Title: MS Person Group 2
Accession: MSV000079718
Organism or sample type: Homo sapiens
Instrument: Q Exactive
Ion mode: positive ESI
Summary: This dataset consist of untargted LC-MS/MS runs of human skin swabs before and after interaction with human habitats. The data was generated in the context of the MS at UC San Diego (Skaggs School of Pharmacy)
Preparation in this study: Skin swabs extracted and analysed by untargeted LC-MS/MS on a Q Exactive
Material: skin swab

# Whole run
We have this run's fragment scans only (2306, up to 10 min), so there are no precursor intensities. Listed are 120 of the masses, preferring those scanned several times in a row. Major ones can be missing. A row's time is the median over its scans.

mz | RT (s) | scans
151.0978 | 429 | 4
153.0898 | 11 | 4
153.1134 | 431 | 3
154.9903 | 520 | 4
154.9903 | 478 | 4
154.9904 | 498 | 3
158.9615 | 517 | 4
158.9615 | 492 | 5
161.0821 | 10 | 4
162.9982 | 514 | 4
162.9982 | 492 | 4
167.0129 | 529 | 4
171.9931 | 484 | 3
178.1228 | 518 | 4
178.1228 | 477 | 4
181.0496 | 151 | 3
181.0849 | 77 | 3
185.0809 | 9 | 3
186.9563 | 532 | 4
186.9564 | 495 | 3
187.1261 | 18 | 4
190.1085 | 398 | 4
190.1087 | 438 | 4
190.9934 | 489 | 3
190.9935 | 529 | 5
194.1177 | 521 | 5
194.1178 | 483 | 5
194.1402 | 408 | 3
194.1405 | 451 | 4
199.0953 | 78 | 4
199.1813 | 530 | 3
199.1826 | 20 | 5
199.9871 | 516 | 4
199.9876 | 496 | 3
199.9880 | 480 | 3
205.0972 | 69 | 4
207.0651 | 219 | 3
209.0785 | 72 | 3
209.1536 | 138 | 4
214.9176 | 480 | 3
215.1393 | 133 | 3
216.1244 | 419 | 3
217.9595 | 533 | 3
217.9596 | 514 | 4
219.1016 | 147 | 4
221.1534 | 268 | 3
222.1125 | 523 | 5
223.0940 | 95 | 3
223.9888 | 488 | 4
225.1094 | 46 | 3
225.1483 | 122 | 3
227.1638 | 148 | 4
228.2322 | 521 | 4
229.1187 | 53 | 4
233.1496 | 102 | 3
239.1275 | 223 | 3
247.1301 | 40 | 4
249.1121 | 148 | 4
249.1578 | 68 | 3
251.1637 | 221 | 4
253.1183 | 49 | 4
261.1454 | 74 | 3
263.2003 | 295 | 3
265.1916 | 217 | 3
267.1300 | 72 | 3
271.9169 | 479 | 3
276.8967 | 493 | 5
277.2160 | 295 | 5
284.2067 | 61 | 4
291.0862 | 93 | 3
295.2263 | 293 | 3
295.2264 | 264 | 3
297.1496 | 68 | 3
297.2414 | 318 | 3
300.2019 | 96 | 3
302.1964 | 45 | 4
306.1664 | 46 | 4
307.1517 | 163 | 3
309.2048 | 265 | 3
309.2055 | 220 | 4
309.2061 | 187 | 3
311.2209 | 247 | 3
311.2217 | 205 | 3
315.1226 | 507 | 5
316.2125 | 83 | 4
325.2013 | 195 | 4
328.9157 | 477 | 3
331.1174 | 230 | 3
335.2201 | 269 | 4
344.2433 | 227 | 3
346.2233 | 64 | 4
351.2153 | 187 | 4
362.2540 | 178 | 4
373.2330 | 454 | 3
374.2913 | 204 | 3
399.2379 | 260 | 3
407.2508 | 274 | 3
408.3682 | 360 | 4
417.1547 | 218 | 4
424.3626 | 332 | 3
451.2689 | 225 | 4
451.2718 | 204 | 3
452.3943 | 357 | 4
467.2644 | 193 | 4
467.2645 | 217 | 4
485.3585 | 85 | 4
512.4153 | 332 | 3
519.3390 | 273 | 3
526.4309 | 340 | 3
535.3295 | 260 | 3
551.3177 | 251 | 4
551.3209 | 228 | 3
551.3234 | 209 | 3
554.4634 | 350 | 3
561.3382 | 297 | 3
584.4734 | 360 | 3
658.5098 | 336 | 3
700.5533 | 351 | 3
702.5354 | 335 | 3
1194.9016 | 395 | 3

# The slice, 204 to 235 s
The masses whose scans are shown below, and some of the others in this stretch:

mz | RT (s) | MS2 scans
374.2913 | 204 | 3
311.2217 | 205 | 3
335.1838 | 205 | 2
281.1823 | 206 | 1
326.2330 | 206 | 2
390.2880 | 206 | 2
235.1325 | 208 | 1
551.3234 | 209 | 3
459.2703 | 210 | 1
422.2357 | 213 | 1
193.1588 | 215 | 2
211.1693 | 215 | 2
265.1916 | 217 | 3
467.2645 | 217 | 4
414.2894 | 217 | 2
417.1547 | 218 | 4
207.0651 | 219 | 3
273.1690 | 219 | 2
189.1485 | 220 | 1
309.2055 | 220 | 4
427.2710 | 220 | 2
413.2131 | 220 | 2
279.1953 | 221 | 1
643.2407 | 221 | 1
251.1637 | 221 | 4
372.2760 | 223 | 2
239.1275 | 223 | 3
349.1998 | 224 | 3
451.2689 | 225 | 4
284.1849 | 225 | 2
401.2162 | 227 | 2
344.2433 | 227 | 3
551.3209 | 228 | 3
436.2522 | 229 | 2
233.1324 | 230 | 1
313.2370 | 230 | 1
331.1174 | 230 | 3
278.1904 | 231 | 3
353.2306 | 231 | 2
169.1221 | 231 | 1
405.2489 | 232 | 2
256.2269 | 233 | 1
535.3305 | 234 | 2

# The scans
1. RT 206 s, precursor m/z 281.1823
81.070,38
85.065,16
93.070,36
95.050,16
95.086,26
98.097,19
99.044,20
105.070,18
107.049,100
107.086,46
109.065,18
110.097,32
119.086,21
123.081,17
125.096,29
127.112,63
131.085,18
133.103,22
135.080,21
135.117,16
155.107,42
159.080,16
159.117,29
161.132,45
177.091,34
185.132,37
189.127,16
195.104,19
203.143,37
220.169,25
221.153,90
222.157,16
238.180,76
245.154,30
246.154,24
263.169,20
Small ions: 110.097 C7H12N+, 99.044 C5H7O2+, 98.097 C6H12N+, 95.086 C7H11+, 85.065 C5H9O+, 81.070 C6H9+.

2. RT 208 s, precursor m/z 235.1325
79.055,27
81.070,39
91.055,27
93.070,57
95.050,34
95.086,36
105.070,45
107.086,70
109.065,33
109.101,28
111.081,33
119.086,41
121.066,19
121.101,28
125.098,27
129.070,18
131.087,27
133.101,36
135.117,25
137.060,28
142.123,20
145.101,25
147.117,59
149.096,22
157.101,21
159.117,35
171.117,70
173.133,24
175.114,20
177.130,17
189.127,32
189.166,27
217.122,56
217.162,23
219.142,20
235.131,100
The ion is C14H19O3+. Confidence 1.00.
Assigned peaks: 79.055 C6H7+ (C8H12O3 lost); 81.070 C6H9+ (C8H10O3 lost); 91.055 C7H7+ (C7H12O3 lost); 93.070 C7H9+ (C7H10O3 lost); 95.050 C6H7O+ (C8H12O2 lost); 95.086 C7H11+ (C7H8O3 lost); 105.070 C8H9+ (C6H10O3 lost); 107.086 C8H11+ (C6H8O3 lost); 109.065 C7H9O+ (C7H10O2 lost); 109.101 C8H13+ (C6H6O3 lost); 111.081 C7H11O+ (C7H8O2 lost); 119.086 C9H11+ (C5H8O3 lost); 121.101 C9H13+ (C5H6O3 lost); 129.070 C10H9+ (C4H10O3 lost); 133.101 C10H13+ (C4H6O3 lost); 135.117 C10H15+ (C4H4O3 lost); 137.060 C8H9O2+ (C6H10O lost); 145.101 C11H13+ (C3H6O3 lost); 147.117 C11H15+ (C3H4O3 lost); 149.096 C10H13O+ (C4H6O2 lost); 157.101 C12H13+ (C2H6O3 lost); 159.117 C12H15+ (C2H4O3 lost); 171.117 C13H15+ (CH2O2 + H2O lost); 173.133 C13H17+ (CH2O3 lost); 189.127 C13H17O+ (CH2O2 lost); 217.122 C14H17O2+ (H2O lost); 235.131 C14H19O3+ precursor

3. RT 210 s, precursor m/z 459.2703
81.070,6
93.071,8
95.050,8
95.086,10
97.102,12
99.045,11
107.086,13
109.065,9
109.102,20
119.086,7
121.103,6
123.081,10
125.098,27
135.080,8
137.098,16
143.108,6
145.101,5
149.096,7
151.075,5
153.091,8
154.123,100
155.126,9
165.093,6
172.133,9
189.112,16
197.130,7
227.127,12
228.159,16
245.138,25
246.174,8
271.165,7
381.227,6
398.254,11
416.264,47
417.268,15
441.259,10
C22H39N2O8+; most likely C22H38N2O8 as [M+H]+. No structure assigned. Confidence 0.93.
Assigned peaks: 81.070 C6H9+; 95.050 C6H7O+; 95.086 C7H11+; 97.102 C7H13+; 99.045 C5H7O2+; 107.086 C8H11+; 109.065 C7H9O+; 109.102 C8H13+; 119.086 C9H11+; 123.081 C8H11O+; 135.080 C9H11O+; 145.101 C11H13+; 149.096 C10H13O+; 151.075 C9H11O2+; 153.091 C9H13O2+; 154.123 C9H16NO+; 172.133 C9H18NO2+; 189.112 C9H17O4+; 227.127 C12H19O4+; 228.159 C12H22NO3+; 245.138 C12H21O5+; 271.165 C13H23N2O4+ (C9H16O4 lost); 381.227 C21H33O6+ (CH6N2O2 lost); 398.254 C21H36NO6+ (CH3NO2 lost); 416.264 C21H38NO7+ (HNCO lost); 441.259 C22H37N2O7+ (H2O lost)

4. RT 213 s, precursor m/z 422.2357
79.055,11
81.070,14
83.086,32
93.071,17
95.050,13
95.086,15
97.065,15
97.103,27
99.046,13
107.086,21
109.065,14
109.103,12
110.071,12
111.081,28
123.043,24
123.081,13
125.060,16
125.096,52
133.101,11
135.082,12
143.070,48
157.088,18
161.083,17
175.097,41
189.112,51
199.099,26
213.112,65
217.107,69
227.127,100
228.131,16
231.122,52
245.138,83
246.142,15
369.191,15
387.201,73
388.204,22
The ion is C19H36NO9+. Confidence 1.00.
Assigned peaks: 79.055 C6H7+; 81.070 C6H9+; 83.086 C6H11+; 95.050 C6H7O+; 95.086 C7H11+; 97.065 C6H9O+; 107.086 C8H11+; 109.065 C7H9O+; 111.081 C7H11O+; 123.043 C7H7O2+; 123.081 C8H11O+; 125.060 C7H9O2+; 125.096 C8H13O+; 133.101 C10H13+; 143.070 C7H11O3+; 157.088 C11H11N+•; 161.083 C10H11NO+•; 175.097 C8H15O4+; 189.112 C9H17O4+; 199.099 C13H13NO+•; 213.112 C11H17O4+; 217.107 C10H17O5+; 227.127 C12H19O4+ (C7H17NO5 lost); 231.122 C11H19O5+ (C8H17NO4 lost); 245.138 C12H21O5+ (C7H15NO4 lost); 369.191 C19H29O7+ (2 H2O + NH3 lost); 387.201 C19H31O8+ (H2O + NH3 lost)

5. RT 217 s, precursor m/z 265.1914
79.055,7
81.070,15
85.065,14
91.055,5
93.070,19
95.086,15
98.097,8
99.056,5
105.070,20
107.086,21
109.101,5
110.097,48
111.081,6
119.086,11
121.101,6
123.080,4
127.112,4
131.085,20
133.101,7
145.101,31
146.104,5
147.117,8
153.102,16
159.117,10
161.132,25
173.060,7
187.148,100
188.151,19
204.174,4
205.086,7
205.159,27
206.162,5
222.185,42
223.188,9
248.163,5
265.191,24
Formula only (level 4): ion C15H25N2O2+; adduct uncertain.
Assigned peaks: 79.055 C6H7+ (C9H18N2O2 lost); 81.070 C6H9+ (C9H16N2O2 lost); 85.065 C5H9O+ (C10H16N2O lost); 91.055 C7H7+ (C8H18N2O2 lost); 93.070 C7H9+ (C8H16N2O2 lost); 95.086 C7H11+ (C8H14N2O2 lost); 98.097 C6H12N+ (C9H13NO2 lost); 99.056 C4H7N2O+ (C11H18O lost); 105.070 C8H9+ (C7H16N2O2 lost); 107.086 C8H11+ (C7H14N2O2 lost); 109.101 C8H13+ (C7H12N2O2 lost); 110.097 C7H12N+ (C8H13NO2 lost); 111.081 C7H11O+ (C8H14N2O lost); 119.086 C9H11+ (C6H14N2O2 lost); 121.101 C9H13+ (C6H12N2O2 lost); 123.080 C8H11O+ (C7H14N2O lost); 127.112 C8H15O+ (C7H10N2O lost); 131.085 C10H11+ (C5H14N2O2 lost); 133.101 C10H13+ (C5H12N2O2 lost); 145.101 C11H13+ (C4H12N2O2 lost); 147.117 C11H15+ (C4H10N2O2 lost); 153.102 C8H13N2O+ (C7H12O lost); 159.117 C12H15+ (C3H10N2O2 lost); 161.132 C12H17+ (C3H8N2O2 lost); 187.148 C14H19+ (CH6N2O2 lost); 204.174 C14H22N+ (CH3NO2 lost); 205.159 C14H21O+ (CH4N2O lost); 222.185 C14H24NO+ (HNCO lost); 248.163 C15H22NO2+ (NH3 lost); 265.191 C15H25N2O2+ precursor

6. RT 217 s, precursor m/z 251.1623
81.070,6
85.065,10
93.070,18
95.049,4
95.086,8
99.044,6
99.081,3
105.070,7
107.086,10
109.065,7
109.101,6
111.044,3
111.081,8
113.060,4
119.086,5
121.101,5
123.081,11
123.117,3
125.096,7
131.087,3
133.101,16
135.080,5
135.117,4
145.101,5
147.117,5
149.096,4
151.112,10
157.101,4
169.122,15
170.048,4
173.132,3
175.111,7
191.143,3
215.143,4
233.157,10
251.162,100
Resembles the [M+H-2H2O]+ spectrum of 5-hydroxyculmorin (CC1(C)C(O)CCC2(C)C3C(O)CC2(C)C(O)C31, m/z 219.1743); the precursor differs by +O2. That gives C15H23O3+. The scaffold is a hypothesis.
Assigned peaks: 81.070 C6H9+ (C9H14O3 lost); 85.065 C5H9O+ (C10H14O2 lost); 93.070 C7H9+ (C8H14O3 lost); 95.086 C7H11+ (C8H12O3 lost); 99.044 C5H7O2+ (C10H16O lost); 99.081 C6H11O+ (C9H12O2 lost); 105.070 C8H9+ (C7H14O3 lost); 107.086 C8H11+ (C7H12O3 lost); 109.065 C7H9O+ (C8H14O2 lost); 109.101 C8H13+ (C7H10O3 lost); 111.044 C6H7O2+ (C9H16O lost); 111.081 C7H11O+ (C8H12O2 lost); 113.060 C6H9O2+ (C9H14O lost); 119.086 C9H11+ (C6H12O3 lost); 121.101 C9H13+ (C6H10O3 lost); 123.081 C8H11O+ (C7H12O2 lost); 123.117 C9H15+ (C6H8O3 lost); 125.096 C8H13O+ (C7H10O2 lost); 133.101 C10H13+ (C5H10O3 lost); 135.080 C9H11O+ (C6H12O2 lost); 135.117 C10H15+ (C5H8O3 lost); 145.101 C11H13+ (C4H10O3 lost); 147.117 C11H15+ (C4H8O3 lost); 149.096 C10H13O+ (C5H10O2 lost); 169.122 C10H17O2+ (C5H6O lost); 173.132 C13H17+ (C2H6O3 lost); 251.162 C15H23O3+ precursor

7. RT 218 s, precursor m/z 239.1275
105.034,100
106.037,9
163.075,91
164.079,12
C13H19O4+; most likely C13H18O4 as [M+H]+. No structure assigned. Confidence 0.96.
Assigned peaks: 105.034 C7H5O+ (C6H14O3 lost); 163.075 C10H11O2+ (C3H8O2 lost)

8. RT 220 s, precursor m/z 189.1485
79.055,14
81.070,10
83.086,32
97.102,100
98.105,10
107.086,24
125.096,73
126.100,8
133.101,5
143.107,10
C10H21O3+; most likely C10H20O3 as [M+H]+. No structure assigned. Confidence 0.99. Class: Fatty Acyls.
Assigned peaks: 79.055 C6H7+; 81.070 C6H9+; 83.086 C6H11+ (C4H10O3 lost); 97.102 C7H13+ (C3H8O3 lost); 107.086 C8H11+; 125.096 C8H13O+; 143.107 C8H15O2+ (C2H6O lost)

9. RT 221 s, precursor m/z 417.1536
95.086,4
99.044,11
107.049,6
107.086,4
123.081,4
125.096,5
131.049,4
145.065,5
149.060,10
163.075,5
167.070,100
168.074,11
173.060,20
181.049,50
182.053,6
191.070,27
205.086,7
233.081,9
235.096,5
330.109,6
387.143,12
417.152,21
The ion is C22H25O8+. Confidence 1.00. Class: Furanoid lignans.
Assigned peaks: 95.086 C7H11+; 99.044 C5H7O2+; 107.049 C7H7O+; 107.086 C8H11+; 123.081 C8H11O+; 125.096 C8H13O+; 131.049 C9H7O+; 145.065 C10H9O+; 149.060 C9H9O2+; 163.075 C10H11O2+; 167.070 C9H11O3+; 173.060 C11H9O2+; 181.049 C9H9O4+; 191.070 C11H11O3+; 205.086 C12H13O3+; 233.081 C13H13O4+ (C9H12O4 lost); 235.096 C13H15O4+ (C9H10O4 lost); 387.143 C21H23O7+ (CH2O lost); 417.152 C22H25O8+ precursor

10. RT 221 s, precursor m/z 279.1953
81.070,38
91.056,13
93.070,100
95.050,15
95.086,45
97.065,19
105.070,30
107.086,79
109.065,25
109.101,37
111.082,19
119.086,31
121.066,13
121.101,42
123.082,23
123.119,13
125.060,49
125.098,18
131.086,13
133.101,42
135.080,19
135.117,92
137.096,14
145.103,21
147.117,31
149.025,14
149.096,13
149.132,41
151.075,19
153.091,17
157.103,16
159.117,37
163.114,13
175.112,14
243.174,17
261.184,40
The ion is C17H27O3+. Confidence 1.00.
Assigned peaks: 81.070 C6H9+ (C11H18O3 lost); 93.070 C7H9+ (C10H18O3 lost); 95.050 C6H7O+ (C11H20O2 lost); 95.086 C7H11+ (C10H16O3 lost); 97.065 C6H9O+ (C11H18O2 lost); 105.070 C8H9+ (C9H18O3 lost); 107.086 C8H11+ (C9H16O3 lost); 109.065 C7H9O+ (C10H18O2 lost); 109.101 C8H13+ (C9H14O3 lost); 119.086 C9H11+ (C8H16O3 lost); 121.101 C9H13+ (C8H14O3 lost); 125.060 C7H9O2+ (C10H18O lost); 131.086 C10H11+ (C7H16O3 lost); 133.101 C10H13+ (C7H14O3 lost); 135.080 C9H11O+ (C8H16O2 lost); 135.117 C10H15+ (C7H12O3 lost); 137.096 C9H13O+ (C8H14O2 lost); 147.117 C11H15+ (C6H12O3 lost); 149.096 C10H13O+ (C7H14O2 lost); 149.132 C11H17+ (C6H10O3 lost); 151.075 C9H11O2+ (C8H16O lost); 153.091 C9H13O2+ (C8H14O lost); 159.117 C12H15+ (C5H12O3 lost); 175.112 C12H15O+ (C5H12O2 lost); 243.174 C17H23O+ (2 H2O lost); 261.184 C17H25O2+ (H2O lost)

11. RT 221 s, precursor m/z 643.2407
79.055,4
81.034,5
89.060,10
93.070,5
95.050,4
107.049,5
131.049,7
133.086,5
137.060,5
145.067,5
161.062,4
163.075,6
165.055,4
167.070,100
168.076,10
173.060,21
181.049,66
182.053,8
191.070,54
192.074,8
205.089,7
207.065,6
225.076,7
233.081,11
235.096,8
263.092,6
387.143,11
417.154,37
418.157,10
C33H39O13+; most likely C33H38O13 as [M+H]+. No structure assigned. Confidence 0.90.
Assigned peaks: 79.055 C6H7+; 81.034 C5H5O+; 89.060 C4H9O2+; 93.070 C7H9+; 95.050 C6H7O+; 107.049 C7H7O+; 131.049 C9H7O+; 133.086 C6H13O3+; 137.060 C8H9O2+; 163.075 C10H11O2+; 165.055 C9H9O3+; 167.070 C9H11O3+; 173.060 C11H9O2+; 181.049 C9H9O4+; 191.070 C11H11O3+; 207.065 C11H11O4+; 225.076 C11H13O5+; 233.081 C13H13O4+; 235.096 C13H15O4+; 263.092 C14H15O5+; 387.143 C21H23O7+; 417.154 C22H25O8+

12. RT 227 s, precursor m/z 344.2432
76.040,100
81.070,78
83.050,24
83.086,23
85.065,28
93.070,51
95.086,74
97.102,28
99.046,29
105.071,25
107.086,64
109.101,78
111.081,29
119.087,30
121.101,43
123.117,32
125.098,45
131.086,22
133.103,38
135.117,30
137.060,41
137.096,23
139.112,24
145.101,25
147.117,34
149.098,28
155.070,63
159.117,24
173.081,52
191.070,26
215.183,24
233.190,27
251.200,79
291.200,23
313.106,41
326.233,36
C18H34NO5+; most likely C18H33NO5 as [M+H]+. No structure assigned. Confidence 0.95.
Possible structures for C18H33NO5 [M+H]+ (probability): O=C(O)CNC(=O)CCCCCCCCC(=O)CCCCCCO (in silico) 9%; 16-(carboxymethylamino)-16-oxohexadecanoic acid, O=C(O)CCCCCCCCCCCCCCC(=O)NCC(=O)O (in silico) 3%; other 88%
Assigned peaks: 76.040 C2H6NO2+; 81.070 C6H9+; 83.050 C5H7O+; 83.086 C6H11+; 85.065 C5H9O+; 93.070 C7H9+; 95.086 C7H11+; 97.102 C7H13+; 107.086 C8H11+; 109.101 C8H13+; 111.081 C7H11O+; 121.101 C9H13+; 123.117 C9H15+; 131.086 C10H11+; 135.117 C10H15+; 137.060 C8H9O2+; 137.096 C9H13O+; 139.112 C9H15O+; 145.101 C11H13+; 147.117 C11H15+; 155.070 C8H11O3+ (C10H23NO2 lost); 159.117 C12H15+; 173.081 C8H13O4+ (C10H21NO lost); 233.190 C16H25O+; 251.200 C16H27O2+ (C2H7NO3 lost); 326.233 C18H32NO4+ (H2O lost)

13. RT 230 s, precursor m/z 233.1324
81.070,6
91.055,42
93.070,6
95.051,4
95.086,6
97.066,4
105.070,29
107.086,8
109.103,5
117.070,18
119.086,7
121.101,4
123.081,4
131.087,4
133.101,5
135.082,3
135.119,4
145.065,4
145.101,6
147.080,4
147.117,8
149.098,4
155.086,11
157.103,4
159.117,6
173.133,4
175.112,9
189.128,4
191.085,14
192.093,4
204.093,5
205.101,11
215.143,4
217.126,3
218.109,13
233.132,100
The ion is C18H17+. Confidence 1.00.
Assigned peaks: 81.070 C6H9+ (C12H8 lost); 91.055 C7H7+ (C11H10 lost); 93.070 C7H9+ (C11H8 lost); 95.086 C7H11+ (C11H6 lost); 105.070 C8H9+ (C10H8 lost); 107.086 C8H11+ (C10H6 lost); 117.070 C9H9+ (C9H8 lost); 119.086 C9H11+ (C9H6 lost); 133.101 C10H13+ (C8H4 lost); 145.101 C11H13+ (C7H4 lost); 155.086 C12H11+ (C6H6 lost); 191.085 C15H11+ (C3H6 lost); 204.093 C16H12+•; 205.101 C16H13+ (C2H4 lost); 218.109 C17H14+•; 233.132 C18H17+ precursor

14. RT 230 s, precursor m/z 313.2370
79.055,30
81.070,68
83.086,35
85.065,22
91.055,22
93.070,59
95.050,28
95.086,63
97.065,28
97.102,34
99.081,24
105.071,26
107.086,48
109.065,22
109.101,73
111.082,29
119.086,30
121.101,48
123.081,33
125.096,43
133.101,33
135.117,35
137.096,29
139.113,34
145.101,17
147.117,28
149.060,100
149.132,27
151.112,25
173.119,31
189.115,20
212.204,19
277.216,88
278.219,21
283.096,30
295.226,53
The ion is C18H33O4+. Confidence 1.00.
Assigned peaks: 79.055 C6H7+; 81.070 C6H9+; 83.086 C6H11+; 85.065 C5H9O+; 91.055 C7H7+; 93.070 C7H9+; 95.050 C6H7O+; 95.086 C7H11+; 97.065 C6H9O+; 97.102 C7H13+; 99.081 C6H11O+; 107.086 C8H11+; 109.065 C7H9O+; 109.101 C8H13+; 119.086 C9H11+; 121.101 C9H13+ (C9H20O4 lost); 123.081 C8H11O+ (C10H22O3 lost); 125.096 C8H13O+ (C10H20O3 lost); 133.101 C10H13+; 135.117 C10H15+ (C8H18O4 lost); 137.096 C9H13O+ (C9H20O3 lost); 145.101 C11H13+; 147.117 C11H15+; 149.060 C9H9O2+; 149.132 C11H17+ (C7H16O4 lost); 151.112 C10H15O+ (C8H18O3 lost); 277.216 C18H29O2+ (2 H2O lost); 295.226 C18H31O3+ (H2O lost)

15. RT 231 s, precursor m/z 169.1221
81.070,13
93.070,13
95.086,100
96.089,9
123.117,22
The ion is C10H17O2+. Confidence 1.00.
Assigned peaks: 81.070 C6H9+ (C4H8O2 lost); 93.070 C7H9+ (C3H8O2 lost); 95.086 C7H11+ (C3H6O2 lost); 123.117 C9H15+ (CH2O2 lost)

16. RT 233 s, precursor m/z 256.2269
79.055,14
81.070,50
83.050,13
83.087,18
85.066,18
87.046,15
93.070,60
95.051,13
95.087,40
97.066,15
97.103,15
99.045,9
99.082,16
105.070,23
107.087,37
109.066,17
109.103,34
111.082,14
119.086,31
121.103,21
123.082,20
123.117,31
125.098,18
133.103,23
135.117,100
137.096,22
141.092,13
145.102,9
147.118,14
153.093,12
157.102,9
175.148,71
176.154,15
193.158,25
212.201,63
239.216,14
The ion is C15H30NO2+. Confidence 0.93.
Assigned peaks: 81.070 C6H9+ (C9H21NO2 lost); 93.070 C7H9+; 99.045 C5H7O2+ (C10H23N lost); 105.070 C8H9+; 119.086 C9H11+; 123.117 C9H15+ (C6H15NO2 lost); 135.117 C10H15+; 137.096 C9H13O+; 175.148 C13H19+; 193.158 C13H21O+; 212.201 C13H26NO+ (C2H4O lost)

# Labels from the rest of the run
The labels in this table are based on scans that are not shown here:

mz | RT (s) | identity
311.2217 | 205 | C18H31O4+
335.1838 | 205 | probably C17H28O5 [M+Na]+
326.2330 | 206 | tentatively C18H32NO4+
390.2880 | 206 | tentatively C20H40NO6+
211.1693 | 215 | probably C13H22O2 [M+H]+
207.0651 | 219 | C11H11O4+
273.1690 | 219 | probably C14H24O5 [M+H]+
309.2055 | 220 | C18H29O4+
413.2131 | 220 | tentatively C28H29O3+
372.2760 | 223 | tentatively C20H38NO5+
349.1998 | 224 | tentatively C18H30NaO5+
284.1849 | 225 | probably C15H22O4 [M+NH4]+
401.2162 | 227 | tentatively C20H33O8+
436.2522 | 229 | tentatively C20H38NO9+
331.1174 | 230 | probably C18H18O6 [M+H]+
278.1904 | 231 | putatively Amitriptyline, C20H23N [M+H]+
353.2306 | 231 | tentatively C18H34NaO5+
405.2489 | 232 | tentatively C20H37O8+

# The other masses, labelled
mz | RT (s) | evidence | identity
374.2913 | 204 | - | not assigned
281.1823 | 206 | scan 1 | not assigned
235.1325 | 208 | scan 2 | C14H19O3+
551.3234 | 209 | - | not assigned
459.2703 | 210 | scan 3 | probably C22H38N2O8 [M+H]+
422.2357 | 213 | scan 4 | C19H36NO9+
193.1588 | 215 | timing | probably [M+H-H2O]+ of the molecule that gives 211.1693 (C13H22O2)
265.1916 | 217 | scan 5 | C15H25N2O2+
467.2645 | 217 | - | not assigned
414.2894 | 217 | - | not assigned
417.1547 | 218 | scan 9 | C22H25O8+
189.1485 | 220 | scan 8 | probably C10H20O3 [M+H]+
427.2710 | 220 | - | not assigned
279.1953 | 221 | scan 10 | C17H27O3+
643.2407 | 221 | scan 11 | probably C33H38O13 [M+H]+
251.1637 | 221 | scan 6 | C15H23O3+
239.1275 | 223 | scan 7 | probably C13H18O4 [M+H]+
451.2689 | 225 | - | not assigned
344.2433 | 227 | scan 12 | probably C18H33NO5 [M+H]+
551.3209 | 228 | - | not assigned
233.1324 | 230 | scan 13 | C18H17+
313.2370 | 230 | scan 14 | C18H33O4+
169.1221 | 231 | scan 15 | C10H17O2+
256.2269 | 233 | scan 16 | C15H30NO2+
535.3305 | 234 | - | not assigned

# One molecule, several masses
- At 215 s, 2 masses probably come from one molecule, C13H22O2: 211.1693 [M+H]+ and 193.1588 [M+H-H2O]+.